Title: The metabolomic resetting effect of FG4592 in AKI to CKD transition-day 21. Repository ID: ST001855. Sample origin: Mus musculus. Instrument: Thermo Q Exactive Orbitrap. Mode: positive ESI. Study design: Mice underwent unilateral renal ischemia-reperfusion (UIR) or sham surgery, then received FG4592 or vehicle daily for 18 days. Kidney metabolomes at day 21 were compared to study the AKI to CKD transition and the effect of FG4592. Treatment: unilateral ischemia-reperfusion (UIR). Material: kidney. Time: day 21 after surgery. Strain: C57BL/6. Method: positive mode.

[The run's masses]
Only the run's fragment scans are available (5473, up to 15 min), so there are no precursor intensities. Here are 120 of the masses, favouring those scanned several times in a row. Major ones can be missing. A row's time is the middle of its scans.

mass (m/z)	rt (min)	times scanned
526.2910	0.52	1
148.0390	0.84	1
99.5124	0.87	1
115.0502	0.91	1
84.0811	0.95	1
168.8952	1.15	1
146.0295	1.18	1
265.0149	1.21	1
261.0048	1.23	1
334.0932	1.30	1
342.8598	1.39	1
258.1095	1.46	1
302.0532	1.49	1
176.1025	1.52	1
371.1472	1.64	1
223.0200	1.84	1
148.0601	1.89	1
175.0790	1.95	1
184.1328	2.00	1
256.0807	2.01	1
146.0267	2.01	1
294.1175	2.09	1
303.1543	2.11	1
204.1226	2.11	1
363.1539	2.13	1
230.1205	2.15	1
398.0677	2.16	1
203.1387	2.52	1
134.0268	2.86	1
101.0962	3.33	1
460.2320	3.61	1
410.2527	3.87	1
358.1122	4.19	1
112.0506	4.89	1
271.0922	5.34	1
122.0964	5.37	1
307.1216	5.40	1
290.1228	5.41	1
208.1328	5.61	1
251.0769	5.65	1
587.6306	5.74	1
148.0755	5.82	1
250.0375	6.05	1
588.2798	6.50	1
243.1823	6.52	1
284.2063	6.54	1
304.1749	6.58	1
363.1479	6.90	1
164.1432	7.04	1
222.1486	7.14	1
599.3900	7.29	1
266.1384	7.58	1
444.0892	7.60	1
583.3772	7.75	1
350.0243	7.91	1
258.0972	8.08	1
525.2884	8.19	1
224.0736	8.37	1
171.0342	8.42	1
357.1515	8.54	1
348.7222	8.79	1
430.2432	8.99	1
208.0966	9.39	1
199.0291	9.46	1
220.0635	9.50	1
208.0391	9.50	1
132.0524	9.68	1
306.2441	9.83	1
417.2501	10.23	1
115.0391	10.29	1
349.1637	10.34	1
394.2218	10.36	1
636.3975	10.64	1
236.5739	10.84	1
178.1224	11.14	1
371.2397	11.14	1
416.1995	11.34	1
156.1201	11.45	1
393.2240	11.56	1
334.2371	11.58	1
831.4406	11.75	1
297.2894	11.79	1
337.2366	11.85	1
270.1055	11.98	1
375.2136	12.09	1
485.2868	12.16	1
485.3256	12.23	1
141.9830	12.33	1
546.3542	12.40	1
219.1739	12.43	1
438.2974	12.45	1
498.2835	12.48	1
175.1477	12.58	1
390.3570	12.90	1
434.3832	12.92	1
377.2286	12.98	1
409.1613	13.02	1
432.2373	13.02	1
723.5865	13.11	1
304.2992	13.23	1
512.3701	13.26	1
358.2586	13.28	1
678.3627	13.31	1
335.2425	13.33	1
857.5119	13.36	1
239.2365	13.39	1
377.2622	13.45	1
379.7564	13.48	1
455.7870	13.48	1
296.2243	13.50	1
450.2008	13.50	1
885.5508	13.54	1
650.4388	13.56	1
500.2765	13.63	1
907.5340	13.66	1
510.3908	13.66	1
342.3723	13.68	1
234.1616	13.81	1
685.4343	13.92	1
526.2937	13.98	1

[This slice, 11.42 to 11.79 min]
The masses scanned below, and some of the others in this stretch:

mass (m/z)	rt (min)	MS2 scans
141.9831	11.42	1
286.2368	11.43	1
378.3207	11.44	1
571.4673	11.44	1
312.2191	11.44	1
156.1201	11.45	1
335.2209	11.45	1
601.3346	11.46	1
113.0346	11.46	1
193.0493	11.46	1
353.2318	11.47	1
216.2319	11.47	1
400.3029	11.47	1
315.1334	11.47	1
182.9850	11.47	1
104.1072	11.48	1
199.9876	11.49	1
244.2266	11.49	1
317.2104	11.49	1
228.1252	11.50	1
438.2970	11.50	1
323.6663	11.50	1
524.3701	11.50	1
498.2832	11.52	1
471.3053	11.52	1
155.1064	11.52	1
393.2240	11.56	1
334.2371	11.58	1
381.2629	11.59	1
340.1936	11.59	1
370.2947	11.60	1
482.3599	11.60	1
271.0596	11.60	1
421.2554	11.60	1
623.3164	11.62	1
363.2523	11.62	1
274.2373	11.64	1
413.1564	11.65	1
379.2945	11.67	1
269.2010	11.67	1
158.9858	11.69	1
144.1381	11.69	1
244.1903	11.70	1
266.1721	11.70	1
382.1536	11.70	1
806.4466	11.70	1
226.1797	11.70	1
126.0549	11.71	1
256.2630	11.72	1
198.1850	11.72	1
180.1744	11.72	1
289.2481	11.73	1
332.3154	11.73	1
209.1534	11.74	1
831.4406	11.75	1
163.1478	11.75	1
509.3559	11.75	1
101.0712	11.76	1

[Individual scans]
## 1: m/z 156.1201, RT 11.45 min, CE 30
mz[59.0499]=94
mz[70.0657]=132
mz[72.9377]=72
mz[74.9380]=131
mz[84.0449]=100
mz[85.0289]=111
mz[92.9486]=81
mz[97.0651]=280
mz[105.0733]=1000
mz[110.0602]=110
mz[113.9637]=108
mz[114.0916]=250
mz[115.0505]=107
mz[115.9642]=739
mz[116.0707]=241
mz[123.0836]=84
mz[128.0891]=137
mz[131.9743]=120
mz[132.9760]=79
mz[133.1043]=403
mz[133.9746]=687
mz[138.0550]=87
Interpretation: Formula: undetermined. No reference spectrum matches. The spectrum may be mixed.

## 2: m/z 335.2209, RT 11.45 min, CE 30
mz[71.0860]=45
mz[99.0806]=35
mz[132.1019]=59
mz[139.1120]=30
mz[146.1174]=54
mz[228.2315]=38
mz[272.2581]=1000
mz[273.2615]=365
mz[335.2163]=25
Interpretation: Composition C20H31O4+; not identified further. This scan alone may not settle the call. The spectrum may be mixed.

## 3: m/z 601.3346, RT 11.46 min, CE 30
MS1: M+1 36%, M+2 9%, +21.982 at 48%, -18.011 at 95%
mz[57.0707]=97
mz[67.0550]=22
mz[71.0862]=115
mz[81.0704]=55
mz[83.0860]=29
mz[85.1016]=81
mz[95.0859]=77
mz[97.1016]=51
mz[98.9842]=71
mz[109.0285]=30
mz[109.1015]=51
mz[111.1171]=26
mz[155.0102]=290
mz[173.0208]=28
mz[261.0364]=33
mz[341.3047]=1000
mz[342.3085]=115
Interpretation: Probably LPI 18:0, C27H53O12P, as [M+H]+.
Assigned peaks:
- 57.0707 = C4H9+
- 71.0862 = C5H11+
- 81.0704 = C6H9+
- 85.1016 = C6H13+
- 95.0859 = C7H11+
- 97.1016 = C7H13+
- 98.9842 = H4O4P+
- 109.1015 = C8H13+
- 155.0102 = C3H8O5P+
- 341.3047 = C21H41O3+

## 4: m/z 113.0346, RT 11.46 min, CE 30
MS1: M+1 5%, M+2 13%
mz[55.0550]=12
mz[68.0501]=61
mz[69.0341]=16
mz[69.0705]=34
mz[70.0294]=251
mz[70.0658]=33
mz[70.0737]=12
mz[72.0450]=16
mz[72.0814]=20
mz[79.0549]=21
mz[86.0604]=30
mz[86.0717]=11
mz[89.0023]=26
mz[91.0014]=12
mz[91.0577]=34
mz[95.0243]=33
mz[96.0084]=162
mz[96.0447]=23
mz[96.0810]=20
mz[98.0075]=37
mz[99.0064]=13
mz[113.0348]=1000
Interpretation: [M+H]+ of C4H4N2O2; best candidate, uncertain: Uracil, O=c1cc[nH]c(=O)[nH]1.
Possible structures for C4H4N2O2 [M+H]+ (probability):
- Uracil, O=c1cc[nH]c(=O)[nH]1 (56%)
- something else (44%)
Assigned peaks:
- 70.0294 = C3H4NO+ (loss of HNCO)
- 95.0243 = C4H3N2O+ (loss of H2O)
- 96.0084 = C4H2NO2+ (loss of NH3)
- 113.0348 = precursor

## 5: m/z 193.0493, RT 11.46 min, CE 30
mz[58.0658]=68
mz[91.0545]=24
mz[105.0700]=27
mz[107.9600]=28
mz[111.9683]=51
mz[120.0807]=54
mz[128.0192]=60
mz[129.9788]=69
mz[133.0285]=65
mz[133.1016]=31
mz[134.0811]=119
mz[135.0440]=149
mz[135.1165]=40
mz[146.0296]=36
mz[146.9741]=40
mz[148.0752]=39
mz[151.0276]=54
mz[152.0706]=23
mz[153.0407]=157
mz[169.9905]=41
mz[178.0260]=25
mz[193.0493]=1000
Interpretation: Neutral losses: C2H4O2 to 133.0285. Low-mass fragments fit 105.0700 C8H9+, 91.0545 C7H7+, 58.0658 C3H8N+. Possible markers: 91.0545 (benzyl or tropylium). Formula: undetermined. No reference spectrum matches.

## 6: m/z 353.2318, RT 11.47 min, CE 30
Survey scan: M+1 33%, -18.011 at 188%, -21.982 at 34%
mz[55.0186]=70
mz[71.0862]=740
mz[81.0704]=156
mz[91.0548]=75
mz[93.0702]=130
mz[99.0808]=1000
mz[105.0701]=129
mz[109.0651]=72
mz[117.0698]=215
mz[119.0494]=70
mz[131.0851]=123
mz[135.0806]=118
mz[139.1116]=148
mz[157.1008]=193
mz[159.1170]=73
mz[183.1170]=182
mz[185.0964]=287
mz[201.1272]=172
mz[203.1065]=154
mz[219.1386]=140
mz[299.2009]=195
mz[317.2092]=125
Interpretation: Ion C20H33O5+, likely [M+H]+ of C20H32O5; structure open.
Assigned peaks:
- 55.0186 = C3H3O+
- 71.0862 = C5H11+
- 81.0704 = C6H9+
- 91.0548 = C7H7+
- 93.0702 = C7H9+
- 99.0808 = C6H11O+
- 105.0701 = C8H9+
- 109.0651 = C7H9O+
- 117.0698 = C9H9+
- 119.0494 = C8H7O+
- 131.0851 = C10H11+
- 135.0806 = C9H11O+
- 139.1116 = C9H15O+
- 157.1008 = C12H13+
- 159.1170 = C12H15+
- 183.1170 = C14H15+
- 185.0964 = C13H13O+
- 219.1386 = C14H19O2+
- 299.2009 = C20H27O2+ (loss of 3 H2O)

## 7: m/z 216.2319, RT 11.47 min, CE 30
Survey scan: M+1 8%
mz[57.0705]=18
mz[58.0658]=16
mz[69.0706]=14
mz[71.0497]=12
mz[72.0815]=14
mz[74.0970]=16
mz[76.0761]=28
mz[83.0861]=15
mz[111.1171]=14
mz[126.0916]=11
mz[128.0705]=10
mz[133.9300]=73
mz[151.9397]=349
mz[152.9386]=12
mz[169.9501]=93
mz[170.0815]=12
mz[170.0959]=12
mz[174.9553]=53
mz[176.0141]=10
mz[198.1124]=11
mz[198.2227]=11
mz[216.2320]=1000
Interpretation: Best ion formula, uncertain: C13H30NO+. The call may need more than this one scan.

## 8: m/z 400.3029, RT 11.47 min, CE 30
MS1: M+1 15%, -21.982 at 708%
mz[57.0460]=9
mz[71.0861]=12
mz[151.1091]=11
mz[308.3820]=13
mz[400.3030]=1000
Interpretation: Composition C20H43NNaO5+; not identified further. Likely class: Organonitrogen compounds. Another ion of the same compound would help confirm this.
Assigned peaks:
- 71.0861 = C5H11+
- 151.1091 = C8H16NaO+
- 400.3030 = precursor

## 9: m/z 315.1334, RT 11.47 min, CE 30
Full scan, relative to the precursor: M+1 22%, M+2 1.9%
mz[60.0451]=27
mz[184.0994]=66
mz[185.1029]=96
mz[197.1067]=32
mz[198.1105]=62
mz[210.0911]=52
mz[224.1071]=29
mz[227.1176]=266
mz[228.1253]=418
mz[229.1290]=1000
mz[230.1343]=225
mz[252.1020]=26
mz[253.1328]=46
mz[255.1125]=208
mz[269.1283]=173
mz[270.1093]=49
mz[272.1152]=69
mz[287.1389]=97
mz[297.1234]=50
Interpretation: Composition C17H19N2O4+; not identified further. This scan alone may not settle the call.

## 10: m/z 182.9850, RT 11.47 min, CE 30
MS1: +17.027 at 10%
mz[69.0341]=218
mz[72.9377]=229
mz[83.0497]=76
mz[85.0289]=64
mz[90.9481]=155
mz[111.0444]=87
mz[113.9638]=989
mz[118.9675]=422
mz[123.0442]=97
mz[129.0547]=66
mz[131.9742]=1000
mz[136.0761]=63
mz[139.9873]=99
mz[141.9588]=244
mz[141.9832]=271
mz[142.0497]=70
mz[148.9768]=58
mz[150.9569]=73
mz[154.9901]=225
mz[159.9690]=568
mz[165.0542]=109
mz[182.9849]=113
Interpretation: Reads as inorganic or metal-containing ion.

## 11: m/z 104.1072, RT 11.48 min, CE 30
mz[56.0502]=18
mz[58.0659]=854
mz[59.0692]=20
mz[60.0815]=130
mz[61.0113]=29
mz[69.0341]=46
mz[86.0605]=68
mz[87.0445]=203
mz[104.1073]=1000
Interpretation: Best structure, with high confidence: Choline, C[N+](C)(C)CCO (C5H14NO, [M]+). Likely class: Organonitrogen compounds. This scan alone may not settle the call. The spectrum may be mixed.
Possible structures for C5H14NO [M]+ (probability):
- Choline, C[N+](C)(C)CCO (91%)
- something else (9%)
Assigned peaks:
- 58.0659 = C3H8N+ dimethyliminium
- 60.0815 = C3H10N+ protonated trimethylamine
- 104.1073 = precursor

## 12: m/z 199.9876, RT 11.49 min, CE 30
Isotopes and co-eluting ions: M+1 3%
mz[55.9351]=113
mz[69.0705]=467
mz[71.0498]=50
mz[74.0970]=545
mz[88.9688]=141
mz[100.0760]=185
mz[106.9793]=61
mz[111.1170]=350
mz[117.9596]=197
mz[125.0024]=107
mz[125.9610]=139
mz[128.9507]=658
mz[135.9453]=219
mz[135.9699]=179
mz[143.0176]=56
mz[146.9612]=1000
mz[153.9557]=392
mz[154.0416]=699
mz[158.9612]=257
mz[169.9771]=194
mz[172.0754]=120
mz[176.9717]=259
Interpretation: Likely iron adduct ion: FeC5H8N2O3+.

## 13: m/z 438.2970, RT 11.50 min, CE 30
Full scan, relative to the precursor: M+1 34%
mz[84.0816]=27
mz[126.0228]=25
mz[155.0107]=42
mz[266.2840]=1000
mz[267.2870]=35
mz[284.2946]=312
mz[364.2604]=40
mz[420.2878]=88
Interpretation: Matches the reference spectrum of LPE O-16:1: C21H44NO6P, ion [M+H]+. Compound class: ether lysophosphatidylethanolamine.
Assigned peaks:
- 84.0816 = C5H10N+
- 155.0107 = C3H8O5P+
- 266.2840 = C18H36N+
- 284.2946 = C18H38NO+
- 364.2604 = C18H39NO4P+ (loss of C3H6O2)
- 420.2878 = C21H43NO5P+ (loss of H2O)

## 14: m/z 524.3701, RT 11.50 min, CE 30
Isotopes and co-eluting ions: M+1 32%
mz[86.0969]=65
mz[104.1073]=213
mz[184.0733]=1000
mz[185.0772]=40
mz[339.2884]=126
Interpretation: Fragments are those of a lysophosphatidylcholine. Mass fits LPC 18:0, C26H54NO7P, as [M+H]+.
Assigned peaks:
- 86.0969 = C5H12N+
- 104.1073 = C5H14NO+
- 184.0733 = C5H15NO4P+

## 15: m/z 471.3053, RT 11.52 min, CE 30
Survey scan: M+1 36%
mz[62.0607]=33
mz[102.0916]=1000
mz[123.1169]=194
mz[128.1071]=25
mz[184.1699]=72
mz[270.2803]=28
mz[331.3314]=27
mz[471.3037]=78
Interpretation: Best ion formula, uncertain: C24H43N2O7+.
Assigned peaks:
- 102.0916 = C5H12NO+
- 123.1169 = C9H15+
- 184.1699 = C11H22NO+
- 471.3037 = precursor

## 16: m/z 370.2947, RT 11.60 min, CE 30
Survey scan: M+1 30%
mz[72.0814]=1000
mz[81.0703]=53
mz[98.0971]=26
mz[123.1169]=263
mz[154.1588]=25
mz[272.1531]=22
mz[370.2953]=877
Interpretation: Level 2: Methyl 1,2,2,6,6-pentamethyl-4-piperidinyl sebacate | C21H39NO4 | [M+H]+ | COC(=O)CCCCCCCCC(=O)OC1CC(C)(C)N(C)C(C)(C)C1.
Assigned peaks:
- 72.0814 = C4H10N+
- 81.0703 = C6H9+
- 98.0971 = C6H12N+
- 123.1169 = C9H15+
- 154.1588 = C10H20N+ (piece *C1CC(C)(C)N(C)C(C)(C)C1)
- 370.2953 = precursor

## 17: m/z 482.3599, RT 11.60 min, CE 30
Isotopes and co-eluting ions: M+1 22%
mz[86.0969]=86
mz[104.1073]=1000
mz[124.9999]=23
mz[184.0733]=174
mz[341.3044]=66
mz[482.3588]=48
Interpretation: C24H52NO6P, seen as [M+H]+: LPC O-16:0. (ether lysophosphatidylcholine).
Assigned peaks:
- 86.0969 = C5H12N+
- 104.1073 = C5H14NO+
- 124.9999 = C2H6O4P+
- 184.0733 = C5H15NO4P+
- 482.3588 = precursor

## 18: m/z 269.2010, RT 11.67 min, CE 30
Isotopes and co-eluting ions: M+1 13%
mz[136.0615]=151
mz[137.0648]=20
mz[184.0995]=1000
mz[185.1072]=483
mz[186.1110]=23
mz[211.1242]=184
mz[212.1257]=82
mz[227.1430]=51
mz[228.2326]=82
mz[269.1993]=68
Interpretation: Best structure, with high confidence: 6PPD, CC(C)CC(C)Nc1ccc(Nc2ccccc2)cc1 (C18H24N2, [M+H]+). Likely class: Organonitrogen compounds.
Possible structures for C18H24N2 [M+H]+ (probability):
- 6PPD, CC(C)CC(C)Nc1ccc(Nc2ccccc2)cc1 (93%)
- something else (7%)
Assigned peaks:
- 184.0995 = C12H12N2+•
- 185.1072 = C12H13N2+ (loss of C6H12)
- 211.1242 = C14H15N2+ (piece *C(C)Nc1ccc(Nc2ccccc2)cc1)
- 269.1993 = precursor

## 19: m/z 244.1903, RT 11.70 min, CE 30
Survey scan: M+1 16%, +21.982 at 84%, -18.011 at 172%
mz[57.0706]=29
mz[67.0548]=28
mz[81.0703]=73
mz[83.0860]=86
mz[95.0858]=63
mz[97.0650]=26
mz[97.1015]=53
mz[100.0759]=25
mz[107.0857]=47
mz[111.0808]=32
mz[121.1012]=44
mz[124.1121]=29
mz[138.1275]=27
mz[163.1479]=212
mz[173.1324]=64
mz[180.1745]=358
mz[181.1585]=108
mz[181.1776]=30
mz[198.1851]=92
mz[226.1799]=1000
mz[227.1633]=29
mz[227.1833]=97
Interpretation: Ion C13H26NO3+, likely [M+H]+ of C13H25NO3; structure open. Likely class: Fatty Acyls.
Possible structures for C13H25NO3 [M+H]+ (probability):
- 13-amino-13-oxotridecanoic acid, NC(=O)CCCCCCCCCCCC(=O)O (in silico) (21%)
- something else (79%)
Assigned peaks:
- 81.0703 = C6H9+
- 83.0860 = C6H11+
- 95.0858 = C7H11+
- 97.1015 = C7H13+
- 107.0857 = C8H11+
- 121.1012 = C9H13+
- 163.1479 = C12H19+
- 173.1324 = C13H17+
- 180.1745 = C12H22N+ (loss of CH2O2 + H2O)
- 181.1585 = C12H21O+ (loss of CH5NO2)
- 198.1851 = C12H24NO+ (loss of CH2O2)
- 226.1799 = C13H24NO2+ (loss of H2O)

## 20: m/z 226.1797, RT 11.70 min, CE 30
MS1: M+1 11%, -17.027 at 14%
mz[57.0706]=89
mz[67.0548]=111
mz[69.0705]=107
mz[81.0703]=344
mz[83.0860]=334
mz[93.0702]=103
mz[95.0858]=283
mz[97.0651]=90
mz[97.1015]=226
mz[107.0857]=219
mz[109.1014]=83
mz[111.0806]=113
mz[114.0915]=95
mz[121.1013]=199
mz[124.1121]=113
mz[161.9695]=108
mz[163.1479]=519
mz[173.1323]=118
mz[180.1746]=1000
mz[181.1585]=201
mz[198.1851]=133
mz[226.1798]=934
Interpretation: Appears at about the same time as scan 19, and the two masses fit one molecule, C13H25NO3, as [M+H]+ there and [M+H-H2O]+ here. So this ion is probably C13H24NO2+.
Assigned peaks:
- 57.0706 = C4H9+
- 67.0548 = C5H7+
- 69.0705 = C5H9+
- 81.0703 = C6H9+
- 83.0860 = C6H11+
- 93.0702 = C7H9+
- 95.0858 = C7H11+
- 97.0651 = C6H9O+
- 97.1015 = C7H13+
- 107.0857 = C8H11+
- 109.1014 = C8H13+
- 111.0806 = C7H11O+
- 114.0915 = C6H12NO+
- 121.1013 = C9H13+
- 124.1121 = C8H14N+
- 163.1479 = C12H19+ (loss of CH5NO2)
- 173.1323 = C13H17+ (loss of 2 H2O + NH3)
- 180.1746 = C12H22N+ (loss of CH2O2)
- 181.1585 = C12H21O+ (loss of CH3NO)
- 198.1851 = C12H24NO+ (loss of CO)
- 226.1798 = precursor

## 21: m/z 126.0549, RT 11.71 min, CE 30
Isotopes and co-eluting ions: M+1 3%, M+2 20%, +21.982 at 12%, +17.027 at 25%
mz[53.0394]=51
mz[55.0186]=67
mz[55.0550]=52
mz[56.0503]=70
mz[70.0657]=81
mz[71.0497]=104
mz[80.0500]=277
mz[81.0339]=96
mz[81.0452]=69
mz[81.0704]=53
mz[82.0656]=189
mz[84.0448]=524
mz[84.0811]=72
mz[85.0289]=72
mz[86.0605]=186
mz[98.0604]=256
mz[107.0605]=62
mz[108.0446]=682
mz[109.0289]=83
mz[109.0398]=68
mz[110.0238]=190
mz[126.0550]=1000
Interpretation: Ion C6H8NO2+, likely [M+H]+ of C6H7NO2; structure open.
Assigned peaks:
- 53.0394 = C4H5+ (loss of C2H3NO2)
- 55.0186 = C3H3O+ (loss of C3H5NO)
- 55.0550 = C4H7+ (loss of C2HNO2)
- 56.0503 = C3H6N+ (loss of C3H2O2)
- 70.0657 = C4H8N+ (loss of C2O2)
- 71.0497 = C4H7O+ (loss of C2HNO)
- 80.0500 = C5H6N+ (loss of CH2O2)
- 81.0339 = C5H5O+ (loss of CH3NO)
- 82.0656 = C5H8N+ (loss of CO2)
- 84.0448 = C4H6NO+ (loss of C2H2O)
- 85.0289 = C4H5O2+ (loss of C2H3N)
- 98.0604 = C5H8NO+ (loss of CO)
- 108.0446 = C6H6NO+ (loss of H2O)
- 109.0289 = C6H5O2+ (loss of NH3)
- 110.0238 = C5H4NO2+ (loss of CH4)
- 126.0550 = precursor

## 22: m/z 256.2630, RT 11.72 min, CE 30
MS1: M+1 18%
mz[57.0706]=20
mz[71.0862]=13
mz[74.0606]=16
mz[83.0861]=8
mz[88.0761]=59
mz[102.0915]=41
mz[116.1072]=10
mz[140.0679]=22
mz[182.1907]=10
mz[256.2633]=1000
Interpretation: [M+H]+ of C16H33NO: Palmitamide, CCCCCCCCCCCCCCCC(N)=O, or an isomer much like it. Likely class: Fatty Acyls.
Assigned peaks:
- 57.0706 = C4H9+
- 71.0862 = C5H11+
- 74.0606 = C3H8NO+
- 83.0861 = C6H11+
- 88.0761 = C4H10NO+
- 102.0915 = C5H12NO+
- 116.1072 = C6H14NO+
- 182.1907 = C12H24N+ (loss of C4H10O)
- 256.2633 = precursor

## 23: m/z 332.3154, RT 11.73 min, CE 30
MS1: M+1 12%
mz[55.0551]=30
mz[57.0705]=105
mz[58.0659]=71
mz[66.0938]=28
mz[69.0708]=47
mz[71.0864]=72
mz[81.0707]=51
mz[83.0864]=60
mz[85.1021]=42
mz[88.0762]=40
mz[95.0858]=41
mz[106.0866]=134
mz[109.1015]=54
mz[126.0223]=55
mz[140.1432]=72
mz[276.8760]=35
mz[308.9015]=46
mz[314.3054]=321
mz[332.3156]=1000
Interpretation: Composition C19H42NO3+; not identified further.
Assigned peaks:
- 55.0551 = C4H7+
- 57.0705 = C4H9+
- 69.0708 = C5H9+
- 71.0864 = C5H11+
- 81.0707 = C6H9+
- 83.0864 = C6H11+
- 85.1021 = C6H13+
- 95.0858 = C7H11+
- 109.1015 = C8H13+
- 314.3054 = C19H40NO2+ (loss of H2O)
- 332.3156 = precursor

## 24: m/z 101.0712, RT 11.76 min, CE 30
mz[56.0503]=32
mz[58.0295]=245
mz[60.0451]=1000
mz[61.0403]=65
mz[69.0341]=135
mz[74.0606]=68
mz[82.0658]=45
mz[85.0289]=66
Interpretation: Composition C4H9N2O+; not identified further.
Assigned peaks:
- 58.0295 = C2H4NO+ (loss of C2H5N)
- 60.0451 = C2H6NO+ (loss of C2H3N)
- 74.0606 = C3H8NO+ (loss of HCN)

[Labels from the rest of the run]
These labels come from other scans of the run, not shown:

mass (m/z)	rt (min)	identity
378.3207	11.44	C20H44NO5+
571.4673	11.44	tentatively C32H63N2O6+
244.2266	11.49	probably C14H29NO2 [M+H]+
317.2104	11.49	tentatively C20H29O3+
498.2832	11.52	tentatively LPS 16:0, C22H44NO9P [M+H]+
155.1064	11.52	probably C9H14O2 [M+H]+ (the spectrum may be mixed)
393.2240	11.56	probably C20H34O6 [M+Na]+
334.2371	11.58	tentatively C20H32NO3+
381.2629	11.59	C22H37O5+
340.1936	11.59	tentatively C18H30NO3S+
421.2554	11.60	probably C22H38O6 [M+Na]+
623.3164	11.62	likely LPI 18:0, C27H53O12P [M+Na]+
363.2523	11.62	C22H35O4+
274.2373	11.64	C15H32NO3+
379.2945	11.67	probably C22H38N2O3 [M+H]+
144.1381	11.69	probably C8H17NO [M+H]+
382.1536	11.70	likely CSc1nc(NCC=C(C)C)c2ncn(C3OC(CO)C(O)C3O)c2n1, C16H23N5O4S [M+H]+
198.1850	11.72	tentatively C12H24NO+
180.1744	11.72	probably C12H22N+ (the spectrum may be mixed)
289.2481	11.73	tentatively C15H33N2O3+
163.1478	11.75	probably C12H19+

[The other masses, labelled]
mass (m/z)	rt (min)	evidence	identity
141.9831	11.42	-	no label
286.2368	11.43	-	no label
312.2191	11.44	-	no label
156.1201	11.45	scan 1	no label
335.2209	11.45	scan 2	probably C20H31O4+ (the spectrum may be mixed)
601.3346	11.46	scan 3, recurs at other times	likely LPI 18:0, C27H53O12P [M+H]+ (perhaps background, or a peak's tail)
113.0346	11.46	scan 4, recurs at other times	tentatively Uracil, C4H4N2O2 [M+H]+ (perhaps background, or a peak's tail)
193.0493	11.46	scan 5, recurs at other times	no label (perhaps background, or a peak's tail)
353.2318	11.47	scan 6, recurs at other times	probably C20H32O5 [M+H]+ (perhaps background, or a peak's tail)
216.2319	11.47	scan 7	tentatively C13H30NO+
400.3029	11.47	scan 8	probably C20H43NNaO5+
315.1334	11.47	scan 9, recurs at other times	probably C17H19N2O4+ (perhaps background, or a peak's tail)
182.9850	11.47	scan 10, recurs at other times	probably an inorganic or metal-containing ion (perhaps background, or a peak's tail)
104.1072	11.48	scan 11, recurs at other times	likely Choline, C5H14NO [M]+ (the spectrum may be mixed) (perhaps background, or a peak's tail)
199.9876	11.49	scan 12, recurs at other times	probably an iron adduct ion (perhaps background, or a peak's tail)
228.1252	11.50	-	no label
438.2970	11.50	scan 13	putatively LPE O-16:1, C21H44NO6P [M+H]+
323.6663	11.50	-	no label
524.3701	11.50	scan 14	LPC 18:0, C26H54NO7P [M+H]+
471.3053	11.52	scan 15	tentatively C24H43N2O7+
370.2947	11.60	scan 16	putatively Methyl 1,2,2,6,6-pentamethyl-4-piperidinyl sebacate, C21H39NO4 [M+H]+, usually a lab contaminant
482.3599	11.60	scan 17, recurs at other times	putatively LPC O-16:0, C24H52NO6P [M+H]+ (perhaps background, or a peak's tail)
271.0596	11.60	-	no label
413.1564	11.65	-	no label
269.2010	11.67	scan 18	6PPD, C18H24N2 [M+H]+, usually a lab contaminant
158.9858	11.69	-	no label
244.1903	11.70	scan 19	probably C13H25NO3 [M+H]+
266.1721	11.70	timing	probably [M+Na]+ of the molecule that gives 244.1903 (C13H25NO3)
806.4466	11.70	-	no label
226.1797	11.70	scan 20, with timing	probably [M+H-H2O]+ of the molecule that gives 244.1903 (C13H25NO3)
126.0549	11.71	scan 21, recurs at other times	probably C6H7NO2 [M+H]+ (perhaps background, or a peak's tail)
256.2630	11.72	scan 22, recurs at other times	Palmitamide or an isomer, C16H33NO [M+H]+, usually a lab contaminant (perhaps background, or a peak's tail)
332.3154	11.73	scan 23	C19H42NO3+
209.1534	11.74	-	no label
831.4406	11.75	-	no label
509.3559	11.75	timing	probably [2M+Na]+ of the molecule that gives 244.1903 (C13H25NO3)
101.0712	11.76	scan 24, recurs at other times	C4H9N2O+ (perhaps background, or a peak's tail)

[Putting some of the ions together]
- At 11.70 min, 4 masses probably come from one molecule, C13H25NO3: 244.1903 [M+H]+, 266.1721 [M+Na]+, 226.1797 [M+H-H2O]+ and 509.3559 [2M+Na]+.